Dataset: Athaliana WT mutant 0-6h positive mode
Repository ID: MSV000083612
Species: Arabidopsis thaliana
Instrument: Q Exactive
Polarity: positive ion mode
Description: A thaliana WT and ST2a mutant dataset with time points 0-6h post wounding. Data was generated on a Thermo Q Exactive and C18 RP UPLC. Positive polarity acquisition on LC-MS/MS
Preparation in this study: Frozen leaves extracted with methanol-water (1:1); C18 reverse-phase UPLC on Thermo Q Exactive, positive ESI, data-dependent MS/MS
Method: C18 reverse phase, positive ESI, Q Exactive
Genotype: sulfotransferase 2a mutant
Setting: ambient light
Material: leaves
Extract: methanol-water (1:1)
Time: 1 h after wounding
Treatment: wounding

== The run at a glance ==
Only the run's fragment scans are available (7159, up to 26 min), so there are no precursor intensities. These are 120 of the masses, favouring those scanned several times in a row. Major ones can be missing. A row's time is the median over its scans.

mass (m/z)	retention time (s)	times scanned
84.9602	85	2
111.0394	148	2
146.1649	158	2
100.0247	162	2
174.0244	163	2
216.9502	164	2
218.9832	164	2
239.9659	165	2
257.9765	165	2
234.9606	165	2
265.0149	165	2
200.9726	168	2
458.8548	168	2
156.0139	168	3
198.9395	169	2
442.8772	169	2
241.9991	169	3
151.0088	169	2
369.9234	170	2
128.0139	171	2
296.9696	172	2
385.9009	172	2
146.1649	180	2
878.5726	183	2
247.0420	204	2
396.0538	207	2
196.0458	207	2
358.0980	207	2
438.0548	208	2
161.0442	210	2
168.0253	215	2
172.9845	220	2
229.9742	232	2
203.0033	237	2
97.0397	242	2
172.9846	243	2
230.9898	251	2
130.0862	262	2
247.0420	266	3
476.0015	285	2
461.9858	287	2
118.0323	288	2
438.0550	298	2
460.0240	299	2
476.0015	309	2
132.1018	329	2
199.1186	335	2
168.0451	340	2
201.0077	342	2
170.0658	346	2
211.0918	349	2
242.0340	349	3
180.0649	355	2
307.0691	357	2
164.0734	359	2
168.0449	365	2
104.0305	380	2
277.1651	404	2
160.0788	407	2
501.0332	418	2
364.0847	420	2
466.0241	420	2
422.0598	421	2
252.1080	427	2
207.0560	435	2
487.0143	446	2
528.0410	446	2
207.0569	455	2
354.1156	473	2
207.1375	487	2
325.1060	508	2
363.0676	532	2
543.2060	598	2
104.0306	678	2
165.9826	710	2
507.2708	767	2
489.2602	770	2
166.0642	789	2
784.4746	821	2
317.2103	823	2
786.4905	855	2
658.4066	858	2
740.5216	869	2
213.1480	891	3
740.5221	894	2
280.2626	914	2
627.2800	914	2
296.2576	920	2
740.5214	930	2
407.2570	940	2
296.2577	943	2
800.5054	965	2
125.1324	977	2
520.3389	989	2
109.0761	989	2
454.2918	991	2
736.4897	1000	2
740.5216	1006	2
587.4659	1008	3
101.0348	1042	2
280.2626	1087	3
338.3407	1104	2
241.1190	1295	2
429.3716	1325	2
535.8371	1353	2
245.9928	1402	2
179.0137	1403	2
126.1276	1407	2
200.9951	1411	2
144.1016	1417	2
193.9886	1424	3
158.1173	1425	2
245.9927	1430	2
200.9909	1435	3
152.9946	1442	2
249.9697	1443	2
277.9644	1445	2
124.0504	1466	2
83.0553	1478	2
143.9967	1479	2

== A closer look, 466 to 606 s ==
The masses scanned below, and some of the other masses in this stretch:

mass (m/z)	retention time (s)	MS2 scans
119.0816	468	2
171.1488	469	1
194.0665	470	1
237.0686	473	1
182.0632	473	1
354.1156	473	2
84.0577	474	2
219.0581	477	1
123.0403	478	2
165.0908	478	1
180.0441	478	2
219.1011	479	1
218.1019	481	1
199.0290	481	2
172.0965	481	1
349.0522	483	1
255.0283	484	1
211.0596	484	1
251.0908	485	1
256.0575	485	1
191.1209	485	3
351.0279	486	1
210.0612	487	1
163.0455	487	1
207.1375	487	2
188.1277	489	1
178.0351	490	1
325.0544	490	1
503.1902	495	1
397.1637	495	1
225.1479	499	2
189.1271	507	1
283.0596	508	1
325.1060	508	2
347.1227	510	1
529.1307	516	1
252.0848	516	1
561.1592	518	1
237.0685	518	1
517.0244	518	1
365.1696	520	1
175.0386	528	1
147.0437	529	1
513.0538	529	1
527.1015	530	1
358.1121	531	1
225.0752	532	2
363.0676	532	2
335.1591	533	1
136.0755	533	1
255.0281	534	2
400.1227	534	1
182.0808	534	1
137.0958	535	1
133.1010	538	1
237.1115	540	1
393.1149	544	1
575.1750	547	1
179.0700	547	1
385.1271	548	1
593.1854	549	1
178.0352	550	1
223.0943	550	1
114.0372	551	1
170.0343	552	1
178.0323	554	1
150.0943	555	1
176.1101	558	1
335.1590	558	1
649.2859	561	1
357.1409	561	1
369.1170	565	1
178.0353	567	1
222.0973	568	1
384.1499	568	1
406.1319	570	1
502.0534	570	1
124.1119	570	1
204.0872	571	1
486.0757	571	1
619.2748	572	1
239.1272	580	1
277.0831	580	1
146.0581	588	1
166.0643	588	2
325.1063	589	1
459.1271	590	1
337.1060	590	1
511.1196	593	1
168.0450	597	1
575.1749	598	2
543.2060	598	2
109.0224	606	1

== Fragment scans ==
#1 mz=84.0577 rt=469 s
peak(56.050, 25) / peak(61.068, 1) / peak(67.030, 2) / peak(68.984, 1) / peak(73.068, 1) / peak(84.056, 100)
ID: C3H6N3+; most likely C3H5N3 as [M+H]+. No structure assigned.

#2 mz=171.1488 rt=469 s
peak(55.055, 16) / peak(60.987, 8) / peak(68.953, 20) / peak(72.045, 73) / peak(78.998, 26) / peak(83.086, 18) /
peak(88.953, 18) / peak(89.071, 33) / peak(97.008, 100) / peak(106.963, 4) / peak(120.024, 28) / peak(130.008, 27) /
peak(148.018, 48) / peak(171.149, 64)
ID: Composition C9H19N2O+; not identified further. Much of the strong signal is not assigned to this ion.

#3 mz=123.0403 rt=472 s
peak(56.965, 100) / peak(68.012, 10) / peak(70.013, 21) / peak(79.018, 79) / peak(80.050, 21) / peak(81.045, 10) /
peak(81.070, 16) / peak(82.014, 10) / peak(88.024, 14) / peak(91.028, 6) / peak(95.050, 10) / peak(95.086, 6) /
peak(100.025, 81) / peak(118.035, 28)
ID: Not annotated.

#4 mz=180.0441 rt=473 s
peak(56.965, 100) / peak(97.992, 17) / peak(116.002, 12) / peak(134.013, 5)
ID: Likely calcium adduct ion: CaC6H10N3O+. Confidence 0.90.

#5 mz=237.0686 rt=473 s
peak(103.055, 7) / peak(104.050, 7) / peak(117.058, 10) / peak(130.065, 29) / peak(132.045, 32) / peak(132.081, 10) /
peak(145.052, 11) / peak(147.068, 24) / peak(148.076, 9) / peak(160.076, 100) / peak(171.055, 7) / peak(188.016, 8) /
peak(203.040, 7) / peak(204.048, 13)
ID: C11H13N2O2S+; most likely C11H12N2O2S as [M+H]+. No structure assigned. Confidence 0.99.
Peak assignments:
  188.016 C10H6NOS+
  171.055 C10H7N2O+
  160.076 C10H10NO+ (CH3NOS lost)
  148.076 C9H10NO+ (C2H3NOS lost)
  147.068 C9H9NO+•
  145.052 C9H7NO+•
  132.081 C9H10N+ (C2H3NO2S lost)
  132.045 C8H6NO+ (C3H7NOS lost)
  130.065 C9H8N+ (C2H5NO2S lost)
  117.058 C8H7N+•
  104.050 C7H6N+ (C4H7NO2S lost)
  103.055 C8H7+ (C3H6N2O2S lost)

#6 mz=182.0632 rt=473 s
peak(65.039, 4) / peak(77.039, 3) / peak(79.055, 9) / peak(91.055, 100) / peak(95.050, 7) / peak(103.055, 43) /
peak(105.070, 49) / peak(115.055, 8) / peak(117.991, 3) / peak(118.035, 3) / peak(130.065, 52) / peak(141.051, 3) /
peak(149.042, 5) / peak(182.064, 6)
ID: C9H12NOS+; most likely C9H11NOS as [M+H]+. No structure assigned. Confidence 0.99. Likely class: Benzene and substituted derivatives.
Possible structures for C9H11NOS [M+H]+ (probability):
  N-hydroxy-3-phenylpropanethioamide, ONC(=S)CCc1ccccc1 (31%)
  other (69%)
Peak assignments:
  182.064 precursor
  130.065 C9H8N+
  115.055 C9H7+
  105.070 C8H9+ (CH3NOS lost)
  103.055 C8H7+ (CH5NOS lost)
  95.050 C6H7O+ (C3H5NS lost)
  91.055 C7H7+ (C2H5NOS lost)
  79.055 C6H7+ (C3H5NOS lost)

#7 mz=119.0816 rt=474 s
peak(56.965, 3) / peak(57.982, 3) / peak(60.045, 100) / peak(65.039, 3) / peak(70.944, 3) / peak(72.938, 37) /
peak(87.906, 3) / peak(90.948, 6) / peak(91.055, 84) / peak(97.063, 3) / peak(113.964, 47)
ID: Tentative composition C4H11N2O2+. Much of the strong signal is not assigned to this ion.

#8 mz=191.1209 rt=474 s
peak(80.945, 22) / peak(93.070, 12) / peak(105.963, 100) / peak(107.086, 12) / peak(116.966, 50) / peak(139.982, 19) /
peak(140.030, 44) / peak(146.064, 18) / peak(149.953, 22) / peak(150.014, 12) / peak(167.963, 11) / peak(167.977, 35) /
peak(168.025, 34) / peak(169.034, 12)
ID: Tentative composition C8H19N2OS+. This ion alone may not settle the call. Much of the strong signal is not assigned to this ion.

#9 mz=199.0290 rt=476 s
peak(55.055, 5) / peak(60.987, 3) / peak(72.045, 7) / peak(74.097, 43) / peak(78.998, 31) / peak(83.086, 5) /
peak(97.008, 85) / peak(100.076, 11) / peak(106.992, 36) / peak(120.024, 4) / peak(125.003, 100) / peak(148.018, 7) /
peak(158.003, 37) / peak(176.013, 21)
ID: Small ions: 72.045 C3H6NO+, 55.055 C4H7+.

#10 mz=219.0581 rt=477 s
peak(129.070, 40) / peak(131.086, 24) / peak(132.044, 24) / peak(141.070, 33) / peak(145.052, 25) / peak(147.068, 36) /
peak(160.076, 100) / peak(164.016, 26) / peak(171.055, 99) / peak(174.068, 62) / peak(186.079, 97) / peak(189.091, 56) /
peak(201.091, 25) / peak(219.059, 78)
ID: C11H11N2OS+; most likely C11H10N2OS as [M+H]+. No structure assigned. Confidence 0.77.
Peak assignments:
  219.059 precursor
  186.079 C11H10N2O+•
  171.055 C10H7N2O+ (CH4S lost)
  164.016 C8H6NOS+ (C3H5N lost)
  160.076 C10H10NO+ (CHNS lost)
  147.068 C9H9NO+•
  145.052 C9H7NO+•
  141.070 C11H9+ (H2N2OS lost)
  132.044 C8H6NO+ (C3H5NS lost)
  131.086 C10H11+ (CN2OS lost)
  129.070 C10H9+ (CH2N2OS lost)

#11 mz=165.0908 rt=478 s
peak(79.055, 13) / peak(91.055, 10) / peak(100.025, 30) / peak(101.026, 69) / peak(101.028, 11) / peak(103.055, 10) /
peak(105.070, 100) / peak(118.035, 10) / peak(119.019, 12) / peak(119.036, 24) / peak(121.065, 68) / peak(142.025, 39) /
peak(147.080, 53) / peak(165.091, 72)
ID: Composition C10H13O2+; not identified further. May be an in-source fragment. Confidence 1.00.
Peak assignments:
  165.091 precursor
  147.080 C10H11O+ (H2O lost)
  121.065 C8H9O+ (C2H4O lost)
  105.070 C8H9+ (C2H4O2 lost)
  103.055 C8H7+ (C2H6O2 lost)
  91.055 C7H7+ (C3H6O2 lost)
  79.055 C6H7+ (C4H6O2 lost)

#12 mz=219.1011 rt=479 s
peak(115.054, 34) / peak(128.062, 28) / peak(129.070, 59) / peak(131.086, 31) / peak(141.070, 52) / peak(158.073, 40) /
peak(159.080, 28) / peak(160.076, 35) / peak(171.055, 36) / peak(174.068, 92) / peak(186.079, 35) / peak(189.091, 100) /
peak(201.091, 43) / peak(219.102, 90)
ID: Composition C13H15O3+; not identified further. Confidence 1.00.
Peak assignments:
  219.102 precursor
  201.091 C13H13O2+ (H2O lost)
  189.091 C12H13O2+ (CH2O lost)
  174.068 C11H10O2+•
  159.080 C11H11O+ (C2H4O2 lost)
  158.073 C11H10O+•
  141.070 C11H9+ (C2H6O3 lost)
  131.086 C10H11+ (C3H4O3 lost)
  129.070 C10H9+ (C3H6O3 lost)
  128.062 C10H8+•
  115.054 C9H7+ (C4H8O3 lost)

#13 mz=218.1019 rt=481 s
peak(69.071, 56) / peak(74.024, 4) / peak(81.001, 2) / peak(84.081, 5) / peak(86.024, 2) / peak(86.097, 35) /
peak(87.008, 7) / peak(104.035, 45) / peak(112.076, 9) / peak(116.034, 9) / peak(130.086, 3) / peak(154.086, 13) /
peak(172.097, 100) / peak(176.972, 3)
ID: C9H16NO5+; most likely C9H15NO5 as [M+H]+. No structure assigned. Confidence 1.00. Likely class: Carboxylic acids and derivatives.
Possible structures for C9H15NO5 [M+H]+ (probability):
  2-[(2-carboxyacetyl)amino]-3-methylpentanoic acid, CCC(C)C(NC(=O)CC(=O)O)C(=O)O (in silico) (19%)
  other (81%)
Peak assignments:
  172.097 C8H14NO3+ (CH2O2 lost)
  154.086 C8H12NO2+ (CH2O2 + H2O lost)
  116.034 C4H6NO3+ (C5H10O2 lost)
  112.076 C6H10NO+ (C3H6O4 lost)
  104.035 C3H6NO3+ (C6H10O2 lost)
  87.008 C3H3O3+ (C6H13NO2 lost)
  86.097 C5H12N+ (C4H4O5 lost)
  84.081 C5H10N+ (C4H6O5 lost)
  74.024 C2H4NO2+ (C7H12O3 lost)
  69.071 C5H9+ (C4H7NO5 lost)

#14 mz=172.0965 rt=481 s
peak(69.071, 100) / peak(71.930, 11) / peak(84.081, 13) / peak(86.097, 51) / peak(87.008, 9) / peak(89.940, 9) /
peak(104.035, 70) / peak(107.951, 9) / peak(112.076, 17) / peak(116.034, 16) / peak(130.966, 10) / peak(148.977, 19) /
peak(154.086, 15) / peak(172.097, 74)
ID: Composition C8H14NO3+; not identified further. May be an in-source fragment. Confidence 0.99.
Peak assignments:
  172.097 precursor
  154.086 C8H12NO2+ (H2O lost)
  116.034 C4H6NO3+ (C4H8 lost)
  112.076 C6H10NO+ (C2H4O2 lost)
  104.035 C3H6NO3+ (C5H8 lost)
  87.008 C3H3O3+ (C5H11N lost)
  86.097 C5H12N+ (C3H2O3 lost)
  84.081 C5H10N+ (C3H4O3 lost)
  69.071 C5H9+ (C3H5NO3 lost)

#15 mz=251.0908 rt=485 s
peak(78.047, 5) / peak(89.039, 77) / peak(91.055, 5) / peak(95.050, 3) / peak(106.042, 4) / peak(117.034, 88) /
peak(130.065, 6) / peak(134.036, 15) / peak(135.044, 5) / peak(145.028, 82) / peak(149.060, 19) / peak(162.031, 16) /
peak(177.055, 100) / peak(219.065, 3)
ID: C13H15O5+; most likely C13H14O5 as [M+H]+. No structure assigned. Confidence 0.86.
Possible structures for C13H14O5 [M+H]+ (probability):
  COC(=O)C=Cc1ccc(OC(C)=O)c(OC)c1 (6%)
  2-oxopropyl 3-(4-hydroxy-3-methoxyphenyl)prop-2-enoate, COc1cc(C=CC(=O)OCC(C)=O)ccc1O (4%)
  COc1cc(C=CC(=O)OCC2CO2)ccc1O (4%)
  other (86%)
Peak assignments:
  177.055 C10H9O3+ (C3H6O2 lost)
  162.031 C9H6O3+•
  149.060 C9H9O2+ (C4H6O3 lost)
  145.028 C9H5O2+ (C4H10O3 lost)
  135.044 C8H7O2+ (C5H8O3 lost)
  134.036 C8H6O2+•
  117.034 C8H5O+ (C5H10O4 lost)
  91.055 C7H7+ (C6H8O5 lost)
  89.039 C7H5+ (C6H10O5 lost)

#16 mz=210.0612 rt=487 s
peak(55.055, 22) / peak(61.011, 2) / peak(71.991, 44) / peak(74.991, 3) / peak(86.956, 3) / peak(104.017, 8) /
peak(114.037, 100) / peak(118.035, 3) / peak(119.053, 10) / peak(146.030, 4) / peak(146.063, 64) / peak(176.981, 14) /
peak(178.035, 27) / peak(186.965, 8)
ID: C7H16NO2S2+; most likely C7H15NO2S2 as [M+H]+. No structure assigned. Confidence 0.93.
Peak assignments:
  178.035 C6H12NOS2+ (CH4O lost)
  146.063 C6H12NOS+ (CH4OS lost)
  119.053 C5H11OS+ (C2H5NOS lost)
  114.037 C5H8NS+
  104.017 C3H6NOS+ (C4H10OS lost)
  71.991 C2H2NS+
  55.055 C4H7+ (C3H9NO2S2 lost)

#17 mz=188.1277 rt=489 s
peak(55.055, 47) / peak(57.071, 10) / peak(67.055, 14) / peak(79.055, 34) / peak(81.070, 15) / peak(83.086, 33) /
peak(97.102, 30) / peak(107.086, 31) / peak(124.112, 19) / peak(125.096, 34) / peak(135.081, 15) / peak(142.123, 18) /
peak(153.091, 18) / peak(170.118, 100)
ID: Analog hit: Azelaic acid | O=C(O)CCCCCCCC(=O)O | [M+H]+ | delta -0.9840 | +HN -O. Ion C9H18NO3+, neutral C9H17NO3. The scaffold is a hypothesis.
Peak assignments:
  170.118 C9H16NO2+ (H2O lost)
  153.091 C9H13O2+ (H2O + NH3 lost)
  142.123 C8H16NO+ (CH2O2 lost)
  135.081 C9H11O+ (2 H2O + NH3 lost)
  125.096 C8H13O+ (CH5NO2 lost)
  124.112 C8H14N+ (CH2O2 + H2O lost)
  107.086 C8H11+
  97.102 C7H13+ (C2H5NO3 lost)
  83.086 C6H11+ (C3H7NO3 lost)
  81.070 C6H9+ (C3H9NO3 lost)
  79.055 C6H7+
  67.055 C5H7+ (C4H11NO3 lost)
  57.071 C4H9+ (C5H9NO3 lost)
  55.055 C4H7+ (C5H11NO3 lost)

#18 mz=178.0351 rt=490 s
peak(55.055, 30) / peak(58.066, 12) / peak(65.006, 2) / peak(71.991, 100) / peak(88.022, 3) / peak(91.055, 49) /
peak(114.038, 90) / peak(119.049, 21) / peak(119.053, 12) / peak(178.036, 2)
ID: Composition C6H12NOS2+; not identified further. Confidence 1.00.
Peak assignments:
  178.036 precursor
  119.053 C5H11OS+ (CHNS lost)
  114.038 C5H8NS+ (CH4OS lost)
  71.991 C2H2NS+ (C4H10OS lost)
  58.066 C3H8N+ (C3H4OS2 lost)
  55.055 C4H7+ (C2H5NOS2 lost)

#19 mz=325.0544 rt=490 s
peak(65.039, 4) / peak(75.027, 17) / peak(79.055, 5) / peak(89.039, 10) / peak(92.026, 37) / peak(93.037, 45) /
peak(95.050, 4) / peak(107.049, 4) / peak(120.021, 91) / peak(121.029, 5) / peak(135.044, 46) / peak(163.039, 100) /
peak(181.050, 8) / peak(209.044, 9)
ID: C14H13O9+; most likely C14H12O9 as [M+H]+. No structure assigned. Confidence 0.77.
Peak assignments:
  209.044 C10H9O5+ (C4H4O4 lost)
  181.050 C9H9O4+ (C5H4O5 lost)
  163.039 C9H7O3+ (C5H6O6 lost)
  135.044 C8H7O2+ (C6H6O7 lost)
  121.029 C7H5O2+
  120.021 C7H4O2+•
  107.049 C7H7O+
  95.050 C6H7O+
  92.026 C6H4O+•
  89.039 C7H5+
  79.055 C6H7+

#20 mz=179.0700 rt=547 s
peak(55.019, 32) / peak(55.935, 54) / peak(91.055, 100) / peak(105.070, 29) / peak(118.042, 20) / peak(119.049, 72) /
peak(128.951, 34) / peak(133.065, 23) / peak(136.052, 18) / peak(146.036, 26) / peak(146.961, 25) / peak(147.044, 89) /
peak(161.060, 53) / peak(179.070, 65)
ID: Level 3: C10H10O3 | [M+H]+ | Coniferyl aldehyde or isomer | O(C)c1cc(C=CC=O)ccc1O.
Peak assignments:
  179.070 precursor
  161.060 C10H9O2+ (H2O lost)
  147.044 C9H7O2+ (CH4O lost)
  146.036 C9H6O2+•
  136.052 C8H8O2+•
  133.065 C9H9O+ (CH2O2 lost)
  119.049 C8H7O+ (C2H4O2 lost)
  118.042 C8H6O+•
  105.070 C8H9+ (C2H2O3 lost)
  91.055 C7H7+ (C3H4O3 lost)

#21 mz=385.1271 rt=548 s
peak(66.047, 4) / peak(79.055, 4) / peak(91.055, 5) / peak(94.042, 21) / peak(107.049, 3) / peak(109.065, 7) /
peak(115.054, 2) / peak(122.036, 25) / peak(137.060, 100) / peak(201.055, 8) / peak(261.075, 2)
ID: Tentative composition C21H21O7+. Confidence 0.51.
Peak assignments:
  201.055 C12H9O3+ (C9H12O4 lost)
  137.060 C8H9O2+
  122.036 C7H6O2+•
  109.065 C7H9O+
  94.042 C6H6O+•
  91.055 C7H7+
  79.055 C6H7+

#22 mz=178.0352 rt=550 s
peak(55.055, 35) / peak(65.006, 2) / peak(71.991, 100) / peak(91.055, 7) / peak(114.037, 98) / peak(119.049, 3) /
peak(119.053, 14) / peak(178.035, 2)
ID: Putatively sulforaphane (C6H11NOS2, [M+H]+): CS(=O)CCCCN=C=S.
Peak assignments:
  178.035 precursor
  119.053 C5H11OS+ (CHNS lost)
  114.037 C5H8NS+ (CH4OS lost)
  71.991 C2H2NS+ (C4H10OS lost)
  65.006 CH5OS+ (C5H7NS lost)
  55.055 C4H7+ (C2H5NOS2 lost)

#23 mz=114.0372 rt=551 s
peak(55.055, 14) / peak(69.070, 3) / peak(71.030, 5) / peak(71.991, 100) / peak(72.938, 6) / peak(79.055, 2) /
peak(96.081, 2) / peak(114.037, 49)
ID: Composition C5H8NS+; not identified further. Confidence 1.00. Likely class: Isothiocyanates. May be an in-source fragment.
Peak assignments:
  114.037 precursor
  71.991 C2H2NS+ (C3H6 lost)
  55.055 C4H7+ (CHNS lost)

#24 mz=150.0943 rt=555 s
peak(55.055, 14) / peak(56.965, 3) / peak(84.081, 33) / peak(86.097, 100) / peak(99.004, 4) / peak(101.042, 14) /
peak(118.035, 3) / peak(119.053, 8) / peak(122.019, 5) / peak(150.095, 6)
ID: C6H16NOS+; most likely C6H15NOS as [M+H]+. No structure assigned. Confidence 0.97. Likely class: Organonitrogen compounds.
Peak assignments:
  150.095 precursor
  119.053 C5H11OS+ (CH5N lost)
  101.042 C5H9S+
  86.097 C5H12N+ (CH4OS lost)
  84.081 C5H10N+
  55.055 C4H7+

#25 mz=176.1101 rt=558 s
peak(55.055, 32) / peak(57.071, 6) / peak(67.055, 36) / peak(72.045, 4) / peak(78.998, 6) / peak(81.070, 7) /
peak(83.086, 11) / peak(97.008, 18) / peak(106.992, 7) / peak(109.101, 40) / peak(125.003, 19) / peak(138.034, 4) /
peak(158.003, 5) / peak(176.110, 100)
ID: Composition C8H18NOS+; not identified further. Confidence 0.94.
Possible structures for C8H17NOS [M+H]+ (probability):
  N-sulfanyloctanamide, CCCCCCCC(=O)NS (26%)
  other (74%)
Peak assignments:
  176.110 precursor
  109.101 C8H13+
  83.086 C6H11+ (C2H7NOS lost)
  81.070 C6H9+
  72.045 C3H6NO+ (C5H12S lost)
  67.055 C5H7+
  57.071 C4H9+ (C4H9NOS lost)
  55.055 C4H7+ (C4H11NOS lost)

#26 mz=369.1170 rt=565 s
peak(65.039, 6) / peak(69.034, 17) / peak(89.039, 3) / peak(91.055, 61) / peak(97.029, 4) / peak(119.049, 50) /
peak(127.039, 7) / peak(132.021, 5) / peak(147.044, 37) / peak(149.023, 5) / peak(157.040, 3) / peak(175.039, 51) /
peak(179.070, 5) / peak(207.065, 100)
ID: Composition C17H21O9+; not identified further. Confidence 1.00.
Possible structures for C17H22O10 [M+H-H2O]+ (probability):
  COc1cc(C=CC(=O)OC2C(O)C(O)OC(CO)C2O)cc(OC)c1O (6%)
  Sinapoylhexoside, COc1cc(C=CC(=O)OC2OC(CO)C(O)C(O)C2O)cc(OC)c1O (5%)
  COc1cc(C=CC(=O)OCC2OC(O)C(O)C(O)C2O)cc(OC)c1O (4%)
  other (85%)
Peak assignments:
  207.065 C11H11O4+ (C6H10O5 lost)
  179.070 C10H11O3+ (C7H10O6 lost)
  175.039 C10H7O3+ (C7H14O6 lost)
  149.023 C8H5O3+
  147.044 C9H7O2+
  127.039 C6H7O3+
  119.049 C8H7O+
  91.055 C7H7+
  69.034 C4H5O+
  65.039 C5H5+

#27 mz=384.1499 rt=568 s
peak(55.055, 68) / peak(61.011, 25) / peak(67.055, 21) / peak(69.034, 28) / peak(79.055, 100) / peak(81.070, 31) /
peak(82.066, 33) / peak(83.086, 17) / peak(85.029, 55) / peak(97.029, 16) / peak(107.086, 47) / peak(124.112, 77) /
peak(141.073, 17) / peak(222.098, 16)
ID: C15H30NO6S2+; most likely C15H29NO6S2 as [M+H]+. No structure assigned. Confidence 0.95.
Possible structures for C15H29NO6S2 [M+H]+ (probability):
  CSCCCCCCCC(=NO)SC1OC(CO)C(O)C(O)C1O (31%)
  other (69%)
Peak assignments:
  141.073 C8H13S+
  124.112 C8H14N+
  107.086 C8H11+
  97.029 C5H5O2+
  85.029 C4H5O2+
  83.086 C6H11+
  82.066 C5H8N+
  81.070 C6H9+
  79.055 C6H7+
  69.034 C4H5O+
  67.055 C5H7+
  61.011 C2H5S+
  55.055 C4H7+

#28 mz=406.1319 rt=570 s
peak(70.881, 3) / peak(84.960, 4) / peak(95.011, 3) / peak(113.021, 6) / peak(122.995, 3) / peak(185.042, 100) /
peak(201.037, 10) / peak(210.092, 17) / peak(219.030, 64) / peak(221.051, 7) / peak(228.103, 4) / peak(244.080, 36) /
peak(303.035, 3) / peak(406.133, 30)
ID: Appears at about the same time as scan 27, and the two masses fit one molecule, C15H29NO6S2, as [M+H]+ there and [M+Na]+ here. Tentatively CSCCCCCCCC(=NO)SC1OC(CO)C(O)C(O)C1O or a related isomer (C15H29NO6S2, [M+Na]+). Confidence 0.52.
Possible structures for C15H29NO6S2 [M+Na]+ (probability):
  CSCCCCCCCC(=NO)SC1OC(CO)C(O)C(O)C1O (39%)
  other (61%)
Peak assignments:
  406.133 precursor
  113.021 C3H6NaO3+

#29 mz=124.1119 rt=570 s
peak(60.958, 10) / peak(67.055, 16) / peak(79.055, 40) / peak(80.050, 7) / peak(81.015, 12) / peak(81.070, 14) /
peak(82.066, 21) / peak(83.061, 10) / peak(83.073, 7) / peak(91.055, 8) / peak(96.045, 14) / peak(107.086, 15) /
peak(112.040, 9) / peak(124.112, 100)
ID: Composition C8H14N+; not identified further. Confidence 0.95.
Peak assignments:
  124.112 precursor
  107.086 C8H11+ (NH3 lost)
  82.066 C5H8N+ (C3H6 lost)
  81.070 C6H9+ (C2H5N lost)
  80.050 C5H6N+ (C3H8 lost)
  79.055 C6H7+ (C2H7N lost)
  67.055 C5H7+ (C3H7N lost)

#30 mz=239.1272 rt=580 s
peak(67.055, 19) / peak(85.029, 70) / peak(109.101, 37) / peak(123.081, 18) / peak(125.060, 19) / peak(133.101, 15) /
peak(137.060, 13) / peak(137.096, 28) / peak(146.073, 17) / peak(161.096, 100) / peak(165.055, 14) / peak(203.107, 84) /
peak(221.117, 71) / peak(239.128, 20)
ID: C13H19O4+; most likely C13H18O4 as [M+H]+. No structure assigned. Confidence 0.95.
Peak assignments:
  239.128 precursor
  221.117 C13H17O3+ (H2O lost)
  203.107 C13H15O2+ (2 H2O lost)
  165.055 C9H9O3+ (C4H10O lost)
  161.096 C11H13O+ (C2H6O3 lost)
  146.073 C10H10O+•
  137.096 C9H13O+ (C4H6O3 lost)
  137.060 C8H9O2+ (C5H10O2 lost)
  133.101 C10H13+ (C3H6O4 lost)
  125.060 C7H9O2+ (C6H10O2 lost)
  123.081 C8H11O+ (C5H8O3 lost)
  109.101 C8H13+ (C5H6O4 lost)
  85.029 C4H5O2+ (C9H14O2 lost)
  67.055 C5H7+ (C8H12O4 lost)

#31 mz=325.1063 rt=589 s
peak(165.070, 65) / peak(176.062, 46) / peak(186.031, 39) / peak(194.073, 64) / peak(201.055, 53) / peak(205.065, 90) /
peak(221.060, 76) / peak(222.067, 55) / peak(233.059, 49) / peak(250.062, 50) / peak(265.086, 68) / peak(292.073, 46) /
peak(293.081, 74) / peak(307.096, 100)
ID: Composition C19H17O5+; not identified further. Confidence 1.00.
Peak assignments:
  307.096 C19H15O4+ (H2O lost)
  293.081 C18H13O4+ (CH4O lost)
  292.073 C18H12O4+•
  265.086 C17H13O3+ (C2H4O2 lost)
  250.062 C16H10O3+•
  233.059 C16H9O2+ (C3H8O3 lost)
  222.067 C15H10O2+•
  221.060 C15H9O2+ (C4H8O3 lost)
  205.065 C15H9O+ (C4H8O4 lost)
  201.055 C12H9O3+ (C7H8O2 lost)
  194.073 C14H10O+•
  186.031 C11H6O3+•
  176.062 C14H8+•
  165.070 C13H9+ (C6H8O5 lost)

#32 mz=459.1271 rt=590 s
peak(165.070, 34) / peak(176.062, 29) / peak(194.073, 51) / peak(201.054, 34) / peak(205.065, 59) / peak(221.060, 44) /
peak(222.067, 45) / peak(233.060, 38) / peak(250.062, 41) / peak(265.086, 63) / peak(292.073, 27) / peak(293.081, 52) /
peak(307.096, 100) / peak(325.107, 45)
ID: C23H23O10+; most likely C23H22O10 as [M+H]+. No structure assigned. Confidence 0.99.
Peak assignments:
  325.107 C19H17O5+ (C4H6O5 lost)
  307.096 C19H15O4+ (C4H8O6 lost)
  293.081 C18H13O4+ (C5H10O6 lost)
  292.073 C18H12O4+•
  265.086 C17H13O3+ (C6H10O7 lost)
  250.062 C16H10O3+•
  233.060 C16H9O2+
  222.067 C15H10O2+•
  221.060 C15H9O2+
  205.065 C15H9O+
  201.054 C12H9O3+
  194.073 C14H10O+•
  176.062 C14H8+•
  165.070 C13H9+

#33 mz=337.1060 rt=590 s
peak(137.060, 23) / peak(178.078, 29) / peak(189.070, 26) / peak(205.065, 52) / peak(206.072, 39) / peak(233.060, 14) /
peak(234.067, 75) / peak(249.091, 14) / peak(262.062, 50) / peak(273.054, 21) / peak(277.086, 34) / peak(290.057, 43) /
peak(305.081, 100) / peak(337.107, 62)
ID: Composition C20H17O5+; not identified further. Confidence 1.00.
Peak assignments:
  337.107 precursor
  305.081 C19H13O4+ (CH4O lost)
  290.057 C18H10O4+•
  277.086 C18H13O3+ (C2H4O2 lost)
  262.062 C17H10O3+•
  249.091 C17H13O2+ (C3H4O3 lost)
  234.067 C16H10O2+•
  233.060 C16H9O2+ (C4H8O3 lost)
  206.072 C15H10O+•
  205.065 C15H9O+ (C5H8O4 lost)
  189.070 C15H9+ (C5H8O5 lost)
  178.078 C14H10+•
  137.060 C8H9O2+

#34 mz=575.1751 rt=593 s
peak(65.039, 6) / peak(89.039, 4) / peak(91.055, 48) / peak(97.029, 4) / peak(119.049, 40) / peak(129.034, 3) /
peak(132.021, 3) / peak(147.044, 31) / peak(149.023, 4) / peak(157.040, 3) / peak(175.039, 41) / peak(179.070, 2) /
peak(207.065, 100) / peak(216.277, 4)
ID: Composition C28H31O13+; not identified further. Confidence 0.99.
Peak assignments:
  207.065 C11H11O4+
  175.039 C10H7O3+
  149.023 C8H5O3+
  147.044 C9H7O2+
  119.049 C8H7O+
  91.055 C7H7+
  65.039 C5H5+

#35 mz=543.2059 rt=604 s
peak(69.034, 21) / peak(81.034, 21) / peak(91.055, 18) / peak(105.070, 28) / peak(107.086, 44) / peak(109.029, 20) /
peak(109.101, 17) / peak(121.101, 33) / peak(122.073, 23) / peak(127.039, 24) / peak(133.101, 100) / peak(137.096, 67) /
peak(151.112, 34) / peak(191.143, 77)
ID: C25H35O13+; most likely C25H34O13 as [M+H]+. No structure assigned. Confidence 0.86.
Possible structures for C25H34O13 [M+H]+ (probability):
  CC1=CC(=O)CC(C)(C)C1C=CC(C)OC1OC(COC(=O)CC(=O)O)C(O)C(OC(=O)CC(=O)O)C1O (in silico) (11%)
  other (89%)
Peak assignments:
  191.143 C13H19O+
  151.112 C10H15O+
  137.096 C9H13O+
  133.101 C10H13+
  127.039 C6H7O3+
  122.073 C8H10O+•
  121.101 C9H13+
  109.101 C8H13+
  109.029 C6H5O2+
  107.086 C8H11+
  105.070 C8H9+
  91.055 C7H7+
  81.034 C5H5O+
  69.034 C4H5O+

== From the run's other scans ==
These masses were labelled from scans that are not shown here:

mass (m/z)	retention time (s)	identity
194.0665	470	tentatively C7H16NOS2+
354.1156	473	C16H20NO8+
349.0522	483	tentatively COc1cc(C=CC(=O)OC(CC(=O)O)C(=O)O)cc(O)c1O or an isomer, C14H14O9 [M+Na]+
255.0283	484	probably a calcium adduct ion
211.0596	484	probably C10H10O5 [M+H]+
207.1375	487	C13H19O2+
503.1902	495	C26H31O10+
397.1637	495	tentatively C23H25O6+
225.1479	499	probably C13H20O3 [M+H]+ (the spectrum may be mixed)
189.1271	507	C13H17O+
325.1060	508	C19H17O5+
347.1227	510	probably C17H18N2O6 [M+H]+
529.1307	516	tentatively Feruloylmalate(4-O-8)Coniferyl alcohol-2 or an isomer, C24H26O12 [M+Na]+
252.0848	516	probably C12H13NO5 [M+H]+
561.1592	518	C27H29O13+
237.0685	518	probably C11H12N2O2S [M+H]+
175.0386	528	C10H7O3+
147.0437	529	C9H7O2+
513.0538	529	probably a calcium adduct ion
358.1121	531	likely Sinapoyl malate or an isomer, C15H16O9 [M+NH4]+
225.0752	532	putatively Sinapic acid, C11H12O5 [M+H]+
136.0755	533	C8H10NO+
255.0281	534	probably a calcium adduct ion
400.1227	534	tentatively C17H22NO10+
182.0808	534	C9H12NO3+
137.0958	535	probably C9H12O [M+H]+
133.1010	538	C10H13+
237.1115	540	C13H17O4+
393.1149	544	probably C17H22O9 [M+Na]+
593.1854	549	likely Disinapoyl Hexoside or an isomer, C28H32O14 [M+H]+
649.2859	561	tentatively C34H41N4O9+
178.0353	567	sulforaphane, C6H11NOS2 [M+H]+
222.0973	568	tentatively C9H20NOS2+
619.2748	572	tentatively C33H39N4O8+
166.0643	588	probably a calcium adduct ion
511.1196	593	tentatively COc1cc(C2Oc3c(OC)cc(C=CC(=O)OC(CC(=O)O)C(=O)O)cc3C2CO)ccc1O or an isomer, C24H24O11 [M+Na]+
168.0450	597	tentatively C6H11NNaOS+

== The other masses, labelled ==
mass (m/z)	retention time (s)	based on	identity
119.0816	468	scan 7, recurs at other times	tentatively C4H11N2O2+ (the spectrum may be mixed) (perhaps background, or a peak's tail)
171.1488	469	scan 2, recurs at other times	probably C9H19N2O+ (the spectrum may be mixed) (perhaps background, or a peak's tail)
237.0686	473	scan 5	probably C11H12N2O2S [M+H]+
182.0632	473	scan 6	probably C9H11NOS [M+H]+
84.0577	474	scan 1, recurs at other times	probably C3H5N3 [M+H]+ (perhaps background, or a peak's tail)
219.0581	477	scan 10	probably C11H10N2OS [M+H]+
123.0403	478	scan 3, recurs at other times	unlabelled (perhaps background, or a peak's tail)
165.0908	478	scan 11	C10H13O2+
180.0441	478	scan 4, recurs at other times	probably a calcium adduct ion (perhaps background, or a peak's tail)
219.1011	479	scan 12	C13H15O3+
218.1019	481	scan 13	probably C9H15NO5 [M+H]+
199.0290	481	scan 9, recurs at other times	unlabelled (perhaps background, or a peak's tail)
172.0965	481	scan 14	C8H14NO3+
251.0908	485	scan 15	probably C13H14O5 [M+H]+
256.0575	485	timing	probably [M+K]+ of the molecule that gives 218.1019 (C9H15NO5)
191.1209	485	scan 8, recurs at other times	tentatively C8H19N2OS+ (the spectrum may be mixed) (perhaps background, or a peak's tail)
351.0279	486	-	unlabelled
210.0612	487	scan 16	probably C7H15NO2S2 [M+H]+
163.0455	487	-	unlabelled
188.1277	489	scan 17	probably C9H17NO3 [M+H]+
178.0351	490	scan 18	C6H12NOS2+
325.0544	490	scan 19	probably C14H12O9 [M+H]+
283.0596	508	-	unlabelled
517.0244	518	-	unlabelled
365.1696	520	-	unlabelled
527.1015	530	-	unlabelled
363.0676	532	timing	probably [M+Na]+ of the molecule that gives 358.1121 (likely Sinapoyl malate or an isomer)
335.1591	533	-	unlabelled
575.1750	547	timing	probably [M+H-H2O]+ of the molecule that gives 593.1854 (likely Disinapoyl Hexoside or an isomer)
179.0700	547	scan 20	tentatively Coniferyl aldehyde or an isomer, C10H10O3 [M+H]+
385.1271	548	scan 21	tentatively C21H21O7+
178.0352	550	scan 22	putatively sulforaphane, C6H11NOS2 [M+H]+
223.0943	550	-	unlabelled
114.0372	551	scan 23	C5H8NS+
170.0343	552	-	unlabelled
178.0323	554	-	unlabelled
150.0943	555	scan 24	probably C6H15NOS [M+H]+
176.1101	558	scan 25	C8H18NOS+
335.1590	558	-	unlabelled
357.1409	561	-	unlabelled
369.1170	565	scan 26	C17H21O9+
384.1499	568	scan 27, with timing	probably [M+H]+ of the molecule that gives 406.1319 (tentatively CSCCCCCCCC(=NO)SC1OC(CO)C(O)C(O)C1O or an isomer)
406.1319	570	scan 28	tentatively CSCCCCCCCC(=NO)SC1OC(CO)C(O)C(O)C1O or an isomer, C15H29NO6S2 [M+Na]+
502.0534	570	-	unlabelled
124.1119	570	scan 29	C8H14N+
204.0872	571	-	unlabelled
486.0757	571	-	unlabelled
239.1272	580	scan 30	probably C13H18O4 [M+H]+
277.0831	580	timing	probably [M+K]+ of the molecule that gives 239.1272 (C13H18O4)
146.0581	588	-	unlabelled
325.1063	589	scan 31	C19H17O5+
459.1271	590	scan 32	probably C23H22O10 [M+H]+
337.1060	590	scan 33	C20H17O5+
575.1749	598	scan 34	C28H31O13+
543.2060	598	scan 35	probably C25H34O13 [M+H]+
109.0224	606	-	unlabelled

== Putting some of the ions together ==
- At 481 s, 2 masses probably come from one molecule, C9H15NO5: 218.1019 [M+H]+ and 256.0575 [M+K]+.
- At 531 s, 2 masses probably come from one molecule, likely Sinapoyl malate or an isomer (C15H16O9): 358.1121 [M+NH4]+ and 363.0676 [M+Na]+.
- At 549 s, 2 masses probably come from one molecule, likely Disinapoyl Hexoside or an isomer (C28H32O14): 593.1854 [M+H]+ and 575.1750 [M+H-H2O]+.
- At 570 s, 2 masses probably come from one molecule, tentatively CSCCCCCCCC(=NO)SC1OC(CO)C(O)C(O)C1O or an isomer (C15H29NO6S2): 406.1319 [M+Na]+ and 384.1499 [M+H]+.
- At 580 s, 2 masses probably come from one molecule, C13H18O4: 239.1272 [M+H]+ and 277.0831 [M+K]+.